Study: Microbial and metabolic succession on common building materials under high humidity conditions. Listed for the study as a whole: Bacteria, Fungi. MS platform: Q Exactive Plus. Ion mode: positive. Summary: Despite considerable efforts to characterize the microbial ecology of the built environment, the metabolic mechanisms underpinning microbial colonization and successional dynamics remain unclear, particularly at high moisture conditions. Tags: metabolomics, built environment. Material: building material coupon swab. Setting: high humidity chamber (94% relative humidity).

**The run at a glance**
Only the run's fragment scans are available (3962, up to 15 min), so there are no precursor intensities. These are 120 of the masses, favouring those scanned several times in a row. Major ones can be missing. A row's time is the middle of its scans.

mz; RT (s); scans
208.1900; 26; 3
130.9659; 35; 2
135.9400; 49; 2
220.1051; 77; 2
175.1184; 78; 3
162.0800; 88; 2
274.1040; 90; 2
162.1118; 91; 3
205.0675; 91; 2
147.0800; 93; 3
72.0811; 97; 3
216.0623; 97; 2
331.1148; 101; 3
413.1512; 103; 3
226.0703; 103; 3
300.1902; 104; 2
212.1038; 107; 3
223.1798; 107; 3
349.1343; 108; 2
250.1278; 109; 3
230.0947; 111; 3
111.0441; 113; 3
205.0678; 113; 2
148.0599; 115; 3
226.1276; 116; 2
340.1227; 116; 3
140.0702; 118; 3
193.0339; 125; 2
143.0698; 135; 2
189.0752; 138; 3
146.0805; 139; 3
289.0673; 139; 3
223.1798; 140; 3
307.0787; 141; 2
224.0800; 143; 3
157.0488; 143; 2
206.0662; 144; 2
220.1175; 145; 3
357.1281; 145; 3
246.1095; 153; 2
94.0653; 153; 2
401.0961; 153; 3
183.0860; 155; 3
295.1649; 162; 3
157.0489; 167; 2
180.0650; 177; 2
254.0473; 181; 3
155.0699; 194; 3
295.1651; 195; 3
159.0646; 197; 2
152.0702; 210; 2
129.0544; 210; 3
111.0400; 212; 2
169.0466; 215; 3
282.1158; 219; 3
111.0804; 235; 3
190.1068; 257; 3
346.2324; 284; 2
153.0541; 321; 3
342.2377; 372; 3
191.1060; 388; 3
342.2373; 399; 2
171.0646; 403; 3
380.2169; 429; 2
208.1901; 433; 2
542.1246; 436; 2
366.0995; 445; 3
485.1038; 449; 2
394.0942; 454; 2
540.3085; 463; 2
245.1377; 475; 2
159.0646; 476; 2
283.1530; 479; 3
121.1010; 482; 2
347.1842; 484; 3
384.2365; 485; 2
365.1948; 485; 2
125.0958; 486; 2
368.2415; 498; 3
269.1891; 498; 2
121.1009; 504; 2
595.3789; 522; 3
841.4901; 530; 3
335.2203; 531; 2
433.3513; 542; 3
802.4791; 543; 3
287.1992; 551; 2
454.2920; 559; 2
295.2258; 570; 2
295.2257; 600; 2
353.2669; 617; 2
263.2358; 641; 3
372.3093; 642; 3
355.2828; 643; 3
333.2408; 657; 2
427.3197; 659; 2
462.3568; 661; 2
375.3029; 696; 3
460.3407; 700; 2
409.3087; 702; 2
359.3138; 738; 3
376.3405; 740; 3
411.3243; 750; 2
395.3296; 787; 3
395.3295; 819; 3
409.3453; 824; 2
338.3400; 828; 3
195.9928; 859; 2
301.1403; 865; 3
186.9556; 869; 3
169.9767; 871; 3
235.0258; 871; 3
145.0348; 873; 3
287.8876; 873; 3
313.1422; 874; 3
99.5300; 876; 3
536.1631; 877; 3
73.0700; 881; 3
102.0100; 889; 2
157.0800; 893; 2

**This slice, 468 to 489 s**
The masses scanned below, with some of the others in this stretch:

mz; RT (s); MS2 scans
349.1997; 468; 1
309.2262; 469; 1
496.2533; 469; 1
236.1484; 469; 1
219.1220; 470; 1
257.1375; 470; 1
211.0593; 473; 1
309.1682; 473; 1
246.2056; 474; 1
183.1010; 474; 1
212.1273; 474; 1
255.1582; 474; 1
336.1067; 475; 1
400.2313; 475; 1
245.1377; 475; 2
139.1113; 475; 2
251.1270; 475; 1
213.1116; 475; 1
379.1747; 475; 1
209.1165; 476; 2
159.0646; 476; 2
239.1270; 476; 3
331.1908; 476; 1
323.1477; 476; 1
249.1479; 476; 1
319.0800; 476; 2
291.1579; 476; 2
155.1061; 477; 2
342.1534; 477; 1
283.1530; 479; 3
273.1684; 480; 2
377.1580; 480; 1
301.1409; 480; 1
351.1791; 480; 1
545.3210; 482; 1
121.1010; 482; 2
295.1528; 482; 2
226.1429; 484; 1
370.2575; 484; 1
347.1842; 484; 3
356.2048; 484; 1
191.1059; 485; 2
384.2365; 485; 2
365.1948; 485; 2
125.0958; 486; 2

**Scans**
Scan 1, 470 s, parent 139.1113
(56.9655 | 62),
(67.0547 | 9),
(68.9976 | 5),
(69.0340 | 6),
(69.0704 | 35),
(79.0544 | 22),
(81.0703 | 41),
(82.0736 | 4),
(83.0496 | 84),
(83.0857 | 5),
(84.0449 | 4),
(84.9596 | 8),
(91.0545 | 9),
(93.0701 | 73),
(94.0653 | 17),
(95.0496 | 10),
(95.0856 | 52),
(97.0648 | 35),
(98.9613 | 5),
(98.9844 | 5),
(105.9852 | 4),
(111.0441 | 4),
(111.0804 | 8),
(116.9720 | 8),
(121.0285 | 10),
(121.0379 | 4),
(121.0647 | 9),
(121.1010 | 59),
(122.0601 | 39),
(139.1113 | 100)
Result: Composition C9H15O+; not identified further. Estimated probability 1.00.
Assigned peaks: 139.1113 precursor; 121.1010 C9H13+ loss of H2O; 111.0804 C7H11O+ loss of C2H4; 97.0648 C6H9O+ loss of C3H6; 95.0856 C7H11+ loss of C2H4O; 95.0496 C6H7O+ loss of C3H8; 93.0701 C7H9+ loss of C2H6O; 91.0545 C7H7+; 83.0857 C6H11+ loss of C3H4O; 83.0496 C5H7O+ loss of C4H8; 81.0703 C6H9+ loss of C3H6O; 79.0544 C6H7+ loss of C3H8O; 69.0704 C5H9+ loss of C4H6O; 69.0340 C4H5O+ loss of C5H10; 67.0547 C5H7+ loss of C4H8O

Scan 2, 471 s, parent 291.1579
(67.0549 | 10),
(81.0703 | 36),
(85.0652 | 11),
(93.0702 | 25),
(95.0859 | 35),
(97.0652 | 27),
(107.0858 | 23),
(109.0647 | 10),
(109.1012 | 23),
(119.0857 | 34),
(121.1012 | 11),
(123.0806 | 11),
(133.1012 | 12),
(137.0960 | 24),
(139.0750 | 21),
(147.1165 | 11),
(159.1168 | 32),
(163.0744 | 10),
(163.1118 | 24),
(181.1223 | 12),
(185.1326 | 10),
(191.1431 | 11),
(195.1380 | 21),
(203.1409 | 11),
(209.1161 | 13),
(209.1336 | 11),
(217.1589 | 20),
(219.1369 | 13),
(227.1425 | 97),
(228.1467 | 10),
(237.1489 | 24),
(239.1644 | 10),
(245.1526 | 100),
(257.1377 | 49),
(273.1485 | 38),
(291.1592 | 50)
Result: Ion C17H23O4+, likely [M+H]+ of C17H22O4; structure open. Estimated probability 0.87.
Assigned peaks: 291.1592 precursor; 273.1485 C17H21O3+ loss of H2O; 245.1526 C16H21O2+ loss of CH2O2; 237.1489 C14H21O3+ loss of C3H2O; 227.1425 C16H19O+ loss of CH2O2 + H2O; 219.1369 C14H19O2+ loss of C3H4O2; 217.1589 C15H21O+ loss of C2H2O3; 209.1161 C12H17O3+ loss of C5H6O; 195.1380 C12H19O2+ loss of C5H4O2; 191.1431 C13H19O+ loss of C4H4O3; 185.1326 C14H17+ loss of C3H6O4; 181.1223 C11H17O2+ loss of C6H6O2; 163.1118 C11H15O+ loss of C6H8O3; 163.0744 C10H11O2+ loss of C7H12O2; 159.1168 C12H15+ loss of C5H8O4; 147.1165 C11H15+ loss of C6H8O4; 139.0750 C8H11O2+ loss of C9H12O2; 137.0960 C9H13O+ loss of C8H10O3; 133.1012 C10H13+ loss of C7H10O4; 123.0806 C8H11O+ loss of C9H12O3; 121.1012 C9H13+ loss of C8H10O4; 119.0857 C9H11+ loss of C8H12O4; 109.1012 C8H13+ loss of C9H10O4; 109.0647 C7H9O+ loss of C10H14O3; 107.0858 C8H11+ loss of C9H12O4; 97.0652 C6H9O+ loss of C11H14O3; 95.0859 C7H11+ loss of C10H12O4; 93.0702 C7H9+ loss of C10H14O4; 85.0652 C5H9O+; 81.0703 C6H9+; 67.0549 C5H7+

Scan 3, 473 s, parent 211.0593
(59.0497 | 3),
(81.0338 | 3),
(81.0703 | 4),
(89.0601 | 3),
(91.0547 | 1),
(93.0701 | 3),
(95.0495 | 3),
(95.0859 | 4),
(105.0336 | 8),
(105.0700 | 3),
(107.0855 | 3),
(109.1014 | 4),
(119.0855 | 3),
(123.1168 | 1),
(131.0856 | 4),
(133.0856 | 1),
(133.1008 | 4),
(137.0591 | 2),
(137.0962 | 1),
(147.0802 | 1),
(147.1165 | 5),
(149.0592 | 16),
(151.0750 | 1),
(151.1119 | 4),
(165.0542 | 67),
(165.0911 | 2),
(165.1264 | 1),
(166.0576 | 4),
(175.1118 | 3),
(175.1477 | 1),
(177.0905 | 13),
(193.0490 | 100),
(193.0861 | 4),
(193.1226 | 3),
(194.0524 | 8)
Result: Ion C10H11O5+, likely [M+H]+ of C10H10O5; structure open. Estimated probability 0.83.
Assigned peaks: 193.0490 C10H9O4+ loss of H2O; 165.0542 C9H9O3+ loss of CH2O2; 149.0592 C9H9O2+ loss of CH2O3; 105.0336 C7H5O+ loss of C3H6O4; 95.0859 C7H11+ loss of C3O5

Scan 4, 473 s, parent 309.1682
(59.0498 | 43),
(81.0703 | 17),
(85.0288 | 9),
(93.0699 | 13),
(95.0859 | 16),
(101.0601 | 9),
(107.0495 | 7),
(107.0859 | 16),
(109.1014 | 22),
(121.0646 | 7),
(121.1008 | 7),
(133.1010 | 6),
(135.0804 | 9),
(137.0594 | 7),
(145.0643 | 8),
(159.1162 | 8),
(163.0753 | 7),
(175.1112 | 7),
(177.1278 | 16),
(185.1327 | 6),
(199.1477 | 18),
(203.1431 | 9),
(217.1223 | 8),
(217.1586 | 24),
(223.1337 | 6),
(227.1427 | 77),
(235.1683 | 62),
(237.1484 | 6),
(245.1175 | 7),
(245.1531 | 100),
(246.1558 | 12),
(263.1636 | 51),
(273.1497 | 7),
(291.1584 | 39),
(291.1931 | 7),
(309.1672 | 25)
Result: Ion C17H25O5+, likely [M+H]+ of C17H24O5; structure open. Estimated probability 0.75.
Assigned peaks: 309.1672 precursor; 291.1584 C17H23O4+ loss of H2O; 263.1636 C16H23O3+ loss of CH2O2; 245.1531 C16H21O2+ loss of CH2O2 + H2O; 245.1175 C15H17O3+; 237.1484 C14H21O3+ loss of C3H4O2; 235.1683 C15H23O2+ loss of C2H2O3; 227.1427 C16H19O+; 223.1337 C13H19O3+ loss of C4H6O2; 217.1586 C15H21O+ loss of C2H4O4; 217.1223 C14H17O2+ loss of C3H8O3; 203.1431 C14H19O+ loss of C3H6O4; 199.1477 C15H19+ loss of C2H6O5; 185.1327 C14H17+ loss of C3H8O5; 177.1278 C12H17O+ loss of C5H8O4; 175.1112 C12H15O+ loss of C5H10O4; 163.0753 C10H11O2+ loss of C7H14O3; 159.1162 C12H15+ loss of C5H10O5; 145.0643 C10H9O+ loss of C7H16O4; 137.0594 C8H9O2+ loss of C9H16O3; 135.0804 C9H11O+ loss of C8H14O4; 133.1010 C10H13+ loss of C7H12O5; 121.1008 C9H13+ loss of C8H12O5; 121.0646 C8H9O+ loss of C9H16O4; 109.1014 C8H13+; 107.0859 C8H11+; 107.0495 C7H7O+; 101.0601 C5H9O2+; 95.0859 C7H11+; 93.0699 C7H9+; 85.0288 C4H5O2+; 81.0703 C6H9+; 59.0498 C3H7O+

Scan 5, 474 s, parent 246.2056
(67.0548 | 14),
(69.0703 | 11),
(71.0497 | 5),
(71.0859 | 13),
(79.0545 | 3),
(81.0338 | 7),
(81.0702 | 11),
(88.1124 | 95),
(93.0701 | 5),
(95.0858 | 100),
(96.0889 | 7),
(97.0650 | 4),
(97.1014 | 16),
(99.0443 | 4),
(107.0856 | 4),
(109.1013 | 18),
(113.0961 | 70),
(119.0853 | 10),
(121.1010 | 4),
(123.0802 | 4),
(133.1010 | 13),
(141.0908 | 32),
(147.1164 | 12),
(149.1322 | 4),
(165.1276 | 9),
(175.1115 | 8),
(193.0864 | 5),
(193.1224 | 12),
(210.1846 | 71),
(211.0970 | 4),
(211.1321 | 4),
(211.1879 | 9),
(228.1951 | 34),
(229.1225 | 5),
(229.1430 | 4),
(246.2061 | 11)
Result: Composition C13H28NO3+; not identified further. Estimated probability 1.00.
Assigned peaks: 246.2061 precursor; 228.1951 C13H26NO2+ loss of H2O; 210.1846 C13H24NO+ loss of 2 H2O; 165.1276 C11H17O+; 147.1164 C11H15+; 133.1010 C10H13+; 123.0802 C8H11O+; 119.0853 C9H11+; 113.0961 C7H13O+ loss of C6H15NO2; 109.1013 C8H13+; 99.0443 C5H7O2+; 97.1014 C7H13+ loss of C6H15NO3; 95.0858 C7H11+; 93.0701 C7H9+; 81.0702 C6H9+; 81.0338 C5H5O+; 71.0859 C5H11+ loss of C8H17NO3; 71.0497 C4H7O+ loss of C9H21NO2; 69.0703 C5H9+ loss of C8H19NO3; 67.0548 C5H7+

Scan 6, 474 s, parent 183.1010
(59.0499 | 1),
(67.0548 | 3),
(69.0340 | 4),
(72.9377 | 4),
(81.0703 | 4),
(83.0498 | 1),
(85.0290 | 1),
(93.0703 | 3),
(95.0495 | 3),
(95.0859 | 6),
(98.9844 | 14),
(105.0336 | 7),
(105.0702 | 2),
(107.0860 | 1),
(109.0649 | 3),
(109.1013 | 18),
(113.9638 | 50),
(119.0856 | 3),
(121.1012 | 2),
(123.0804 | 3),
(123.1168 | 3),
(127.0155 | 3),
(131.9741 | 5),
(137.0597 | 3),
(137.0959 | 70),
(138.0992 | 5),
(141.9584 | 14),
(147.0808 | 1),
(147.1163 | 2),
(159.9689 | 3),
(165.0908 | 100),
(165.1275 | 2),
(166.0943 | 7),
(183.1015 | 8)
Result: Ion C10H15O3+, likely [M+H]+ of C10H14O3; structure open. Estimated probability 0.95.
Assigned peaks: 183.1015 precursor; 165.0908 C10H13O2+ loss of H2O; 137.0959 C9H13O+ loss of CH2O2; 109.1013 C8H13+ loss of C2H2O3; 105.0336 C7H5O+; 95.0859 C7H11+ loss of C3H4O3; 69.0340 C4H5O+ loss of C6H10O2

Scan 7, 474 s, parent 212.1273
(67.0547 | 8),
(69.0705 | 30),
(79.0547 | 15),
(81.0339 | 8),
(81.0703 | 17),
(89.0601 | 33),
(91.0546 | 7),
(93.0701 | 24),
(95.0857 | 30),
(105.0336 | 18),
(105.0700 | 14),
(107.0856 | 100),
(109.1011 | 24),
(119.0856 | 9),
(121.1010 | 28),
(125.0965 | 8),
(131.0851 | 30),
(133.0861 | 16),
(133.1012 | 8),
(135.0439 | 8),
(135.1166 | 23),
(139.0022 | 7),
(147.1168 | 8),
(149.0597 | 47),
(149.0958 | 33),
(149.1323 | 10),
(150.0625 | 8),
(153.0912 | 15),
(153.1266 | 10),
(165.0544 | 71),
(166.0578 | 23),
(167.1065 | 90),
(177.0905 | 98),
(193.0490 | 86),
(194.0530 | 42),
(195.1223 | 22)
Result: Ion C11H18NO3+, likely [M+NH4]+ of C11H14O3; structure open. Estimated probability 0.94.
Assigned peaks: 177.0905 C11H13O2+ loss of H2O + NH3; 167.1065 C10H15O2+ loss of CH3NO; 153.1266 C10H17O+ loss of CHNO2; 153.0912 C9H13O2+ loss of C2H5NO; 149.0958 C10H13O+ loss of CH5NO2; 149.0597 C9H9O2+; 135.1166 C10H15+ loss of CH3NO3; 135.0439 C8H7O2+; 133.1012 C10H13+ loss of CH5NO3; 131.0851 C10H11+; 125.0965 C8H13O+ loss of C3H5NO2; 121.1010 C9H13+ loss of C2H5NO3; 119.0856 C9H11+ loss of C2H7NO3; 109.1011 C8H13+ loss of C3H5NO3; 107.0856 C8H11+ loss of C3H7NO3; 105.0700 C8H9+ loss of C3H9NO3; 105.0336 C7H5O+; 95.0857 C7H11+ loss of C4H7NO3; 93.0701 C7H9+ loss of C4H9NO3; 91.0546 C7H7+ loss of C4H11NO3; 81.0703 C6H9+ loss of C5H9NO3; 81.0339 C5H5O+ loss of C6H13NO2; 79.0547 C6H7+ loss of C5H11NO3; 69.0705 C5H9+ loss of C6H9NO3; 67.0547 C5H7+ loss of C6H11NO3

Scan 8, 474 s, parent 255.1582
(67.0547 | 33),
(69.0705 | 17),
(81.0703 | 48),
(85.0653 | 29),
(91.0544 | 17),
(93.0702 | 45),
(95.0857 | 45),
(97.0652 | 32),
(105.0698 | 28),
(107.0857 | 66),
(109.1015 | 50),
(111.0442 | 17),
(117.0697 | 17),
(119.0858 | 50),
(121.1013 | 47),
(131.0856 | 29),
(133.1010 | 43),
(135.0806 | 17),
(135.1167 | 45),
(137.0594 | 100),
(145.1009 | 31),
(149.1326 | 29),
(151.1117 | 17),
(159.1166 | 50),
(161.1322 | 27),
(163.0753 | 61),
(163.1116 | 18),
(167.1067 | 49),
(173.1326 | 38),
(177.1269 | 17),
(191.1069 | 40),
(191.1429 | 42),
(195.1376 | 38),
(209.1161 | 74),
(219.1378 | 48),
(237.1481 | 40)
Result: Ion C14H23O4+, likely [M+H]+ of C14H22O4; structure open. Estimated probability 0.89.
Assigned peaks: 237.1481 C14H21O3+ loss of H2O; 219.1378 C14H19O2+ loss of 2 H2O; 209.1161 C12H17O3+ loss of C2H6O; 195.1376 C12H19O2+ loss of C2H4O2; 191.1429 C13H19O+ loss of CH2O2 + H2O; 191.1069 C12H15O2+; 177.1269 C12H17O+ loss of C2H6O3; 173.1326 C13H17+; 167.1067 C10H15O2+ loss of C4H8O2; 163.1116 C11H15O+ loss of C3H8O3; 161.1322 C12H17+ loss of C2H6O4; 159.1166 C12H15+; 151.1117 C10H15O+ loss of C4H8O3; 149.1326 C11H17+ loss of C3H6O4; 145.1009 C11H13+; 137.0594 C8H9O2+ loss of C6H14O2; 135.1167 C10H15+ loss of C4H8O4; 135.0806 C9H11O+ loss of C5H12O3; 133.1010 C10H13+ loss of C4H10O4; 131.0856 C10H11+; 121.1013 C9H13+ loss of C5H10O4; 119.0858 C9H11+ loss of C5H12O4; 117.0697 C9H9+; 111.0442 C6H7O2+ loss of C8H16O2; 109.1015 C8H13+ loss of C6H10O4; 107.0857 C8H11+ loss of C6H12O4; 105.0698 C8H9+ loss of C6H14O4; 97.0652 C6H9O+ loss of C8H14O3; 95.0857 C7H11+ loss of C7H12O4; 93.0702 C7H9+ loss of C7H14O4; 91.0544 C7H7+ loss of C7H16O4; 85.0653 C5H9O+ loss of C9H14O3; 81.0703 C6H9+ loss of C8H14O4; 69.0705 C5H9+ loss of C9H14O4; 67.0547 C5H7+ loss of C9H16O4

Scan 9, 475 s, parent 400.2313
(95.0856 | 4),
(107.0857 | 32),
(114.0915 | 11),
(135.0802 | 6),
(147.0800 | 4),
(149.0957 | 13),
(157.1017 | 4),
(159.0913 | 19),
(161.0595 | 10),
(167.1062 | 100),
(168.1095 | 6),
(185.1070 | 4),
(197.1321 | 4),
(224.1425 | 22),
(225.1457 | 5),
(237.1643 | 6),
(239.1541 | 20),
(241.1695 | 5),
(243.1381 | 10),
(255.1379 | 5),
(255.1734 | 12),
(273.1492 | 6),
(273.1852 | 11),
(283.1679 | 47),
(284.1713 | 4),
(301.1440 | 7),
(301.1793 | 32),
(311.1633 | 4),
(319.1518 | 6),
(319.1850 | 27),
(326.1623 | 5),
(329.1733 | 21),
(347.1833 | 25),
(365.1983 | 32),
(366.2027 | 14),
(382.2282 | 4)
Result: Ion C20H34NO7+, likely [M+NH4]+ of C20H30O7; structure open. Estimated probability 0.97.
Assigned peaks: 329.1733 C20H25O4+; 301.1793 C19H25O3+; 301.1440 C18H21O4+; 283.1679 C19H23O2+; 273.1852 C18H25O2+; 273.1492 C17H21O3+; 255.1734 C18H23O+; 255.1379 C17H19O2+; 237.1643 C18H21+; 167.1062 C10H15O2+; 161.0595 C10H9O2+; 157.1017 C12H13+; 149.0957 C10H13O+; 147.0800 C10H11O+; 135.0802 C9H11O+; 107.0857 C8H11+; 95.0856 C7H11+

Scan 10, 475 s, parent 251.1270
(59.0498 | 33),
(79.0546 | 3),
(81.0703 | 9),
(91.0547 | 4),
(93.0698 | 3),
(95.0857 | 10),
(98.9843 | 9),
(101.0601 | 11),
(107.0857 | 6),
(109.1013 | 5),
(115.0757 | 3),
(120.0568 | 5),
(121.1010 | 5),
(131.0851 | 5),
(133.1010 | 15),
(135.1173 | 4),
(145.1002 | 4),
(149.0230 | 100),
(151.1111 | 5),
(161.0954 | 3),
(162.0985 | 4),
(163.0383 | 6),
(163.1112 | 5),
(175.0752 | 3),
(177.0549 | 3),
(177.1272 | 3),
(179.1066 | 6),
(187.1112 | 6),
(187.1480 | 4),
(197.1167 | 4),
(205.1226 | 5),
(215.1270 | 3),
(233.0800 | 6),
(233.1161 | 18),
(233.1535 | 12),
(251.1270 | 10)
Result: Composition C14H19O4+; not identified further. Estimated probability 1.00.
Assigned peaks: 251.1270 precursor; 233.1161 C14H17O3+ loss of H2O; 205.1226 C13H17O2+ loss of CH2O2; 187.1112 C13H15O+ loss of CH2O2 + H2O; 179.1066 C11H15O2+ loss of C3H4O2; 163.1112 C11H15O+ loss of C3H4O3; 163.0383 C9H7O3+ loss of C5H12O; 151.1111 C10H15O+ loss of C4H4O3; 149.0230 C8H5O3+ loss of C6H14O; 133.1010 C10H13+ loss of C4H6O4; 131.0851 C10H11+ loss of C4H8O4; 121.1010 C9H13+ loss of C5H6O4; 109.1013 C8H13+ loss of C6H6O4; 107.0857 C8H11+ loss of C6H8O4; 101.0601 C5H9O2+ loss of C9H10O2; 95.0857 C7H11+ loss of C7H8O4; 81.0703 C6H9+ loss of C8H10O4; 59.0498 C3H7O+ loss of C11H12O3

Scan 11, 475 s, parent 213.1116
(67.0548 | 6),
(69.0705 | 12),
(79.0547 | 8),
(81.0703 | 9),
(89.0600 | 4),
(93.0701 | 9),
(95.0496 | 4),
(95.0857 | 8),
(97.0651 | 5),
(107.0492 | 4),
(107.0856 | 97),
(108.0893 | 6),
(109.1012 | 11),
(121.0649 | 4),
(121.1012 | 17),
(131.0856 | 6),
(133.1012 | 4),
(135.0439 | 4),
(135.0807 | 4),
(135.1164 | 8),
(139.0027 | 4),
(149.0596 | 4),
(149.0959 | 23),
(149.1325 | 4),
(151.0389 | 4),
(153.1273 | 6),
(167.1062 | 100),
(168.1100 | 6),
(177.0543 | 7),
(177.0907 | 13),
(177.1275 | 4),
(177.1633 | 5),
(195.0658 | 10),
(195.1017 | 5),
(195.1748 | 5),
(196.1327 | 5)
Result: Ion C11H17O4+, likely [M+H]+ of C11H16O4; structure open. Estimated probability 0.97.
Assigned peaks: 195.1017 C11H15O3+ loss of H2O; 177.0907 C11H13O2+ loss of 2 H2O; 167.1062 C10H15O2+ loss of CH2O2; 149.0959 C10H13O+ loss of CH2O2 + H2O; 149.0596 C9H9O2+; 135.1164 C10H15+ loss of CH2O4; 135.0439 C8H7O2+; 131.0856 C10H11+; 121.1012 C9H13+ loss of C2H4O4; 121.0649 C8H9O+ loss of C3H8O3; 109.1012 C8H13+ loss of C3H4O4; 107.0856 C8H11+ loss of C3H6O4; 97.0651 C6H9O+ loss of C5H8O3; 95.0857 C7H11+ loss of C4H6O4; 95.0496 C6H7O+ loss of C5H10O3; 93.0701 C7H9+ loss of C4H8O4; 81.0703 C6H9+ loss of C5H8O4; 79.0547 C6H7+ loss of C5H10O4; 69.0705 C5H9+ loss of C6H8O4; 67.0548 C5H7+ loss of C6H10O4

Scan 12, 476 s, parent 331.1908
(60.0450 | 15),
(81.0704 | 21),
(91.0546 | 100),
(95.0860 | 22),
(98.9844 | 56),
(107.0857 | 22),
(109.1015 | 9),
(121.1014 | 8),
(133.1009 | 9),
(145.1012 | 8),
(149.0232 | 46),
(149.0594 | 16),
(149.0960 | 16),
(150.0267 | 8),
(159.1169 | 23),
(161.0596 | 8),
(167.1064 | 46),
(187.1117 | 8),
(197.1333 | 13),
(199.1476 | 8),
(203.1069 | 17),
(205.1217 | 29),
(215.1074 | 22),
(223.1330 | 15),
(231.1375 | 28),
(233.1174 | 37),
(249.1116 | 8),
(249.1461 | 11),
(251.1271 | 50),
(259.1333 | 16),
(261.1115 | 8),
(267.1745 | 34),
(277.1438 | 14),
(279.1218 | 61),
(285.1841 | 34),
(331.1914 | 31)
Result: Composition C20H27O4+; not identified further. Estimated probability 1.00.
Assigned peaks: 331.1914 precursor; 285.1841 C19H25O2+ loss of CH2O2; 277.1438 C16H21O4+ loss of C4H6; 267.1745 C19H23O+ loss of CH2O2 + H2O; 261.1115 C15H17O4+ loss of C5H10; 259.1333 C16H19O3+ loss of C4H8O; 251.1271 C14H19O4+ loss of C6H8; 249.1116 C14H17O4+ loss of C6H10; 233.1174 C14H17O3+ loss of C6H10O; 231.1375 C15H19O2+ loss of C5H8O2; 223.1330 C13H19O3+ loss of C7H8O; 215.1074 C14H15O2+ loss of C6H12O2; 205.1217 C13H17O2+ loss of C7H10O2; 203.1069 C13H15O2+ loss of C7H12O2; 199.1476 C15H19+ loss of C5H8O4; 197.1333 C15H17+ loss of C5H10O4; 187.1117 C13H15O+ loss of C7H12O3; 167.1064 C10H15O2+ loss of C10H12O2; 161.0596 C10H9O2+ loss of C10H18O2; 159.1169 C12H15+ loss of C8H12O4; 149.0960 C10H13O+ loss of C10H14O3; 149.0594 C9H9O2+ loss of C11H18O2; 149.0232 C8H5O3+ loss of C12H22O; 145.1012 C11H13+ loss of C9H14O4; 133.1009 C10H13+ loss of C10H14O4; 121.1014 C9H13+; 109.1015 C8H13+; 107.0857 C8H11+; 95.0860 C7H11+; 91.0546 C7H7+; 81.0704 C6H9+

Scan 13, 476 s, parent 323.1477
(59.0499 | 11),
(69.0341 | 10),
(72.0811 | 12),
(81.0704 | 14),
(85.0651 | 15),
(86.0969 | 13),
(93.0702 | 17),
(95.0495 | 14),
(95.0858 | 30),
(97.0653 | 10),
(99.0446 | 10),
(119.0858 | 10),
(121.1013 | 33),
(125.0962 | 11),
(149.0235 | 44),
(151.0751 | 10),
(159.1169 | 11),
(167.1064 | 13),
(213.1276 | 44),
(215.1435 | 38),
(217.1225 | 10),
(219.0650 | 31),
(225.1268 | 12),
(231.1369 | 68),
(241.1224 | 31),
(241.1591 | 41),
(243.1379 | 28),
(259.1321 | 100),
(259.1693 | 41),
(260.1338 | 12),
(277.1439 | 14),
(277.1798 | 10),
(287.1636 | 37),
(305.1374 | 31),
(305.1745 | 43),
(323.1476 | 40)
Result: Formula C17H22O6 ([M+H]+), rings plus double bonds: 7. No structure assigned.
Assigned peaks: 323.1476 precursor; 305.1374 C17H21O5+ loss of H2O; 277.1439 C16H21O4+ loss of CH2O2; 259.1321 C16H19O3+ loss of CH2O2 + H2O; 243.1379 C16H19O2+ loss of CH4O4; 241.1224 C16H17O2+; 231.1369 C15H19O2+ loss of C2H4O4; 225.1268 C16H17O+; 219.0650 C12H11O4+ loss of C5H12O2; 217.1225 C14H17O2+ loss of C3H6O4; 215.1435 C15H19O+ loss of C2H4O5; 213.1276 C15H17O+ loss of C2H6O5; 167.1064 C10H15O2+ loss of C7H8O4; 159.1169 C12H15+ loss of C5H8O6; 151.0751 C9H11O2+ loss of C8H12O4; 149.0235 C8H5O3+ loss of C9H18O3; 125.0962 C8H13O+ loss of C9H10O5; 121.1013 C9H13+; 119.0858 C9H11+; 99.0446 C5H7O2+; 97.0653 C6H9O+; 95.0858 C7H11+; 95.0495 C6H7O+; 93.0702 C7H9+; 85.0651 C5H9O+; 81.0704 C6H9+; 69.0341 C4H5O+; 59.0499 C3H7O+

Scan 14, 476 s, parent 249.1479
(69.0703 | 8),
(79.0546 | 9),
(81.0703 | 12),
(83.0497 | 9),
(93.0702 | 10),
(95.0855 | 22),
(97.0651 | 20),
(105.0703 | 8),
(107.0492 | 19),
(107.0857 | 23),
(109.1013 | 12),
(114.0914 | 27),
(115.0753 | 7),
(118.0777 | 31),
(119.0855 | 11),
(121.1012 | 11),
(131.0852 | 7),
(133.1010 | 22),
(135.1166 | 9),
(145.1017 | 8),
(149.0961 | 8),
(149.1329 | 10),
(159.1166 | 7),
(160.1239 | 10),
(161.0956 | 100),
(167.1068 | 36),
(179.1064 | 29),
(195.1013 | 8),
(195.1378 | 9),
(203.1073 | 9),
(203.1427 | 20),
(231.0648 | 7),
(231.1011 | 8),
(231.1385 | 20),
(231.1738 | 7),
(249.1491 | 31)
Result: Composition C15H21O3+; not identified further. Estimated probability 1.00.
Assigned peaks: 249.1491 precursor; 231.1385 C15H19O2+ loss of H2O; 203.1427 C14H19O+ loss of CH2O2; 203.1073 C13H15O2+ loss of C2H6O; 195.1378 C12H19O2+ loss of C3H2O; 195.1013 C11H15O3+ loss of C4H6; 179.1064 C11H15O2+ loss of C4H6O; 167.1068 C10H15O2+ loss of C5H6O; 161.0956 C11H13O+ loss of C4H8O2; 159.1166 C12H15+ loss of C3H6O3; 149.1329 C11H17+ loss of C4H4O3; 149.0961 C10H13O+ loss of C5H8O2; 145.1017 C11H13+ loss of C4H8O3; 135.1166 C10H15+ loss of C5H6O3; 133.1010 C10H13+ loss of C5H8O3; 131.0852 C10H11+ loss of C5H10O3; 121.1012 C9H13+ loss of C6H8O3; 119.0855 C9H11+ loss of C6H10O3; 118.0777 C9H10+•; 115.0753 C6H11O2+ loss of C9H10O; 109.1013 C8H13+ loss of C7H8O3; 107.0857 C8H11+ loss of C7H10O3; 107.0492 C7H7O+ loss of C8H14O2; 105.0703 C8H9+ loss of C7H12O3; 97.0651 C6H9O+ loss of C9H12O2; 95.0855 C7H11+ loss of C8H10O3; 93.0702 C7H9+ loss of C8H12O3; 83.0497 C5H7O+ loss of C10H14O2; 81.0703 C6H9+ loss of C9H12O3; 79.0546 C6H7+ loss of C9H14O3; 69.0703 C5H9+ loss of C10H12O3

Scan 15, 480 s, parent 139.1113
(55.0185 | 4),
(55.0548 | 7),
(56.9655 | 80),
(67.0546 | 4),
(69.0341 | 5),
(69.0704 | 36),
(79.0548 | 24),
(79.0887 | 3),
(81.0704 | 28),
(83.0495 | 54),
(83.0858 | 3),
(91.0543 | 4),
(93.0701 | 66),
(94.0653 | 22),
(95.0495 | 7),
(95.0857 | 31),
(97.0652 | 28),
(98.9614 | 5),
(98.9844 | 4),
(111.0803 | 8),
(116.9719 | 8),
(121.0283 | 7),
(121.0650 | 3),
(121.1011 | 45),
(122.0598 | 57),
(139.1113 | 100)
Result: Composition C9H15O+; not identified further. Estimated probability 1.00.
Assigned peaks: 139.1113 precursor; 121.1011 C9H13+ loss of H2O; 111.0803 C7H11O+ loss of C2H4; 97.0652 C6H9O+ loss of C3H6; 95.0857 C7H11+ loss of C2H4O; 95.0495 C6H7O+ loss of C3H8; 93.0701 C7H9+ loss of C2H6O; 91.0543 C7H7+; 83.0858 C6H11+ loss of C3H4O; 83.0495 C5H7O+ loss of C4H8; 81.0704 C6H9+ loss of C3H6O; 79.0548 C6H7+ loss of C3H8O; 69.0704 C5H9+ loss of C4H6O; 69.0341 C4H5O+ loss of C5H10; 67.0546 C5H7+ loss of C4H8O; 55.0548 C4H7+ loss of C5H8O; 55.0185 C3H3O+ loss of C6H12

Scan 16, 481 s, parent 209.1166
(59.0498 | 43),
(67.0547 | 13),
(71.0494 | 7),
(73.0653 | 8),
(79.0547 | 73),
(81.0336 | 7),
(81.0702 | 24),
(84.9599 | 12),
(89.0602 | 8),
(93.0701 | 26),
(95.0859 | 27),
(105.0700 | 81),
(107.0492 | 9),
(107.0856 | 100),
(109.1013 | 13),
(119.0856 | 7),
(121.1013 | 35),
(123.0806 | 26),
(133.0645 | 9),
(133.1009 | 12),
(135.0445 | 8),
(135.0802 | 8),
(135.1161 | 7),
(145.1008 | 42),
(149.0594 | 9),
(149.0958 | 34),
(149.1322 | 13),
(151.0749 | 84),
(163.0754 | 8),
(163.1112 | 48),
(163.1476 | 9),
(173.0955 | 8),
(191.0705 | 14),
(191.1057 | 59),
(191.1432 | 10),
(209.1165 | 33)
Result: Composition C12H17O3+; not identified further. Estimated probability 1.00.
Assigned peaks: 209.1165 precursor; 191.1057 C12H15O2+ loss of H2O; 173.0955 C12H13O+ loss of 2 H2O; 163.1112 C11H15O+ loss of CH2O2; 163.0754 C10H11O2+ loss of C2H6O; 151.0749 C9H11O2+ loss of C3H6O; 149.0958 C10H13O+ loss of C2H4O2; 149.0594 C9H9O2+ loss of C3H8O; 145.1008 C11H13+ loss of CH2O2 + H2O; 135.1161 C10H15+ loss of C2H2O3; 135.0802 C9H11O+ loss of C3H6O2; 135.0445 C8H7O2+ loss of C4H10O; 133.1009 C10H13+ loss of C2H4O3; 133.0645 C9H9O+ loss of C3H8O2; 123.0806 C8H11O+ loss of C4H6O2; 121.1013 C9H13+ loss of C3H4O3; 119.0856 C9H11+ loss of C3H6O3; 109.1013 C8H13+ loss of C4H4O3; 107.0856 C8H11+ loss of C4H6O3; 107.0492 C7H7O+ loss of C5H10O2; 105.0700 C8H9+ loss of C4H8O3; 95.0859 C7H11+ loss of C5H6O3; 93.0701 C7H9+ loss of C5H8O3; 81.0702 C6H9+ loss of C6H8O3; 81.0336 C5H5O+ loss of C7H12O2; 79.0547 C6H7+ loss of C6H10O3; 73.0653 C4H9O+ loss of C8H8O2; 71.0494 C4H7O+ loss of C8H10O2; 67.0547 C5H7+ loss of C7H10O3; 59.0498 C3H7O+ loss of C9H10O2

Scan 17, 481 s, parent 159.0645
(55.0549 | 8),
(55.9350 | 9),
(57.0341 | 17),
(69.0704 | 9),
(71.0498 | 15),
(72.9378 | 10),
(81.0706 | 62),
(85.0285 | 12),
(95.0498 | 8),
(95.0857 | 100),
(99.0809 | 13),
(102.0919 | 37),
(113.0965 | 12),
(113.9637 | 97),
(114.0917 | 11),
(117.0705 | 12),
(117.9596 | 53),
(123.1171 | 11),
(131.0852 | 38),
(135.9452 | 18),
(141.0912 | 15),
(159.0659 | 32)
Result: Composition C7H11O4+; not identified further. A better scan would help confirm this.

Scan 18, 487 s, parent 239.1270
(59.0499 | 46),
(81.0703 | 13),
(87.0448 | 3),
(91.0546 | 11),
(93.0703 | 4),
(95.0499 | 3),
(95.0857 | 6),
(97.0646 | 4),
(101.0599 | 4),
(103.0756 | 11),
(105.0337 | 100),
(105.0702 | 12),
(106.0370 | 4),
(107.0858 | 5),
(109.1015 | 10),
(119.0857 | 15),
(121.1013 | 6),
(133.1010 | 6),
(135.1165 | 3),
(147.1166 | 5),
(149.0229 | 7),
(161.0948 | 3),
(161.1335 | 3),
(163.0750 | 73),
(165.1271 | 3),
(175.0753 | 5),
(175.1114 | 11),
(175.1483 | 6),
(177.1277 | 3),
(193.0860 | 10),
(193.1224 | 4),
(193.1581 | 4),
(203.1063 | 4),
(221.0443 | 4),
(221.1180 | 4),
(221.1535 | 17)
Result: Ion C13H19O4+, likely [M+H]+ of C13H18O4; structure open. Estimated probability 0.89. Class: Benzene and substituted derivatives.
Assigned peaks: 221.1180 C13H17O3+ loss of H2O; 193.0860 C11H13O3+ loss of C2H6O; 175.1114 C12H15O+ loss of CH2O2 + H2O; 175.0753 C11H11O2+; 163.0750 C10H11O2+ loss of C3H8O2; 147.1166 C11H15+ loss of C2H4O4; 133.1010 C10H13+ loss of C3H6O4; 121.1013 C9H13+ loss of C4H6O4; 119.0857 C9H11+ loss of C4H8O4; 109.1015 C8H13+ loss of C5H6O4; 107.0858 C8H11+ loss of C5H8O4; 105.0702 C8H9+ loss of C5H10O4; 105.0337 C7H5O+ loss of C6H14O3; 103.0756 C5H11O2+ loss of C8H8O2; 101.0599 C5H9O2+ loss of C8H10O2; 95.0857 C7H11+ loss of C6H8O4; 91.0546 C7H7+ loss of C6H12O4; 81.0703 C6H9+ loss of C7H10O4; 59.0499 C3H7O+ loss of C10H12O3

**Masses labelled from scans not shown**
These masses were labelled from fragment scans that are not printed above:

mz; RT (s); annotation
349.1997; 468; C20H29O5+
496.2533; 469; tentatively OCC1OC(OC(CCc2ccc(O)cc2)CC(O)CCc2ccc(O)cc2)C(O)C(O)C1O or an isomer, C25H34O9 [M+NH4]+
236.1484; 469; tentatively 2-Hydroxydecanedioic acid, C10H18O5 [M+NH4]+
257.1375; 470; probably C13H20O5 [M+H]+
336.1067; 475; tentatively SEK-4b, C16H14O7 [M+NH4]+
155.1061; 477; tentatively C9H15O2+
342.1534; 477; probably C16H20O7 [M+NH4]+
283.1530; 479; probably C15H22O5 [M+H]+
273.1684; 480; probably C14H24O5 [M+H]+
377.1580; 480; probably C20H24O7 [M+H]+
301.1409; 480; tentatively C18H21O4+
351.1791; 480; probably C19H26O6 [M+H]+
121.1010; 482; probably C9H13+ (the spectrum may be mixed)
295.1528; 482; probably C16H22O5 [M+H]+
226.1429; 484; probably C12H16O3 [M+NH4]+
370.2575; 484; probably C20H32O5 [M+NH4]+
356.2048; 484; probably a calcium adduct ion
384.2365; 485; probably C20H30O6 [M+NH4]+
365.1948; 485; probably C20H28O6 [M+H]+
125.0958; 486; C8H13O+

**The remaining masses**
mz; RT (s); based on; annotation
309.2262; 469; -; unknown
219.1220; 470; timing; probably [M+H]+ of the molecule that gives 236.1484 (tentatively 2-Hydroxydecanedioic acid)
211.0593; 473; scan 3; probably C10H10O5 [M+H]+
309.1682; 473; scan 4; probably C17H24O5 [M+H]+
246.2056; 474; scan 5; C13H28NO3+
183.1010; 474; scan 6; probably C10H14O3 [M+H]+
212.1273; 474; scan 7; probably C11H14O3 [M+NH4]+
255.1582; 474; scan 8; probably C14H22O4 [M+H]+
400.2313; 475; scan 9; probably C20H30O7 [M+NH4]+
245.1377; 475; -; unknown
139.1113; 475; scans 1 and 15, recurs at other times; C9H15O+ (perhaps background, or a peak's tail)
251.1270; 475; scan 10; C14H19O4+
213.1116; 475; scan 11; probably C11H16O4 [M+H]+
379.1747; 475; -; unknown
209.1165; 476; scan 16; C12H17O3+
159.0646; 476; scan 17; probably C7H11O4+
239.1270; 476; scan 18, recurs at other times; probably C13H18O4 [M+H]+ (perhaps background, or a peak's tail)
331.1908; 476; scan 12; C20H27O4+
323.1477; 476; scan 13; probably C17H22O6 [M+H]+
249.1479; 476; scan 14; C15H21O3+
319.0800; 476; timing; probably [M+H]+ of the molecule that gives 336.1067 (tentatively SEK-4b)
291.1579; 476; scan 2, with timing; probably [M+H-H2O]+ of the molecule that gives 309.1682 (C17H24O5)
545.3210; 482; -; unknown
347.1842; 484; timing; probably [M+H-H2O]+ of the molecule that gives 365.1948 (C20H28O6)
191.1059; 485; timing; probably [M+H-H2O]+ of the molecule that gives 226.1429 (C12H16O3)

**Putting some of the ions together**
- At 469 s, 2 masses probably come from one molecule, tentatively 2-Hydroxydecanedioic acid (C10H18O5): 236.1484 [M+NH4]+ and 219.1220 [M+H]+.
- At 473 s, 2 masses probably come from one molecule, C17H24O5: 309.1682 [M+H]+ and 291.1579 [M+H-H2O]+.
- At 475 s, 2 masses probably come from one molecule, tentatively SEK-4b (C16H14O7): 336.1067 [M+NH4]+ and 319.0800 [M+H]+.
- At 484 s, 2 masses probably come from one molecule, C12H16O3: 226.1429 [M+NH4]+ and 191.1059 [M+H-H2O]+.
- At 485 s, 2 masses probably come from one molecule, C20H28O6: 365.1948 [M+H]+ and 347.1842 [M+H-H2O]+.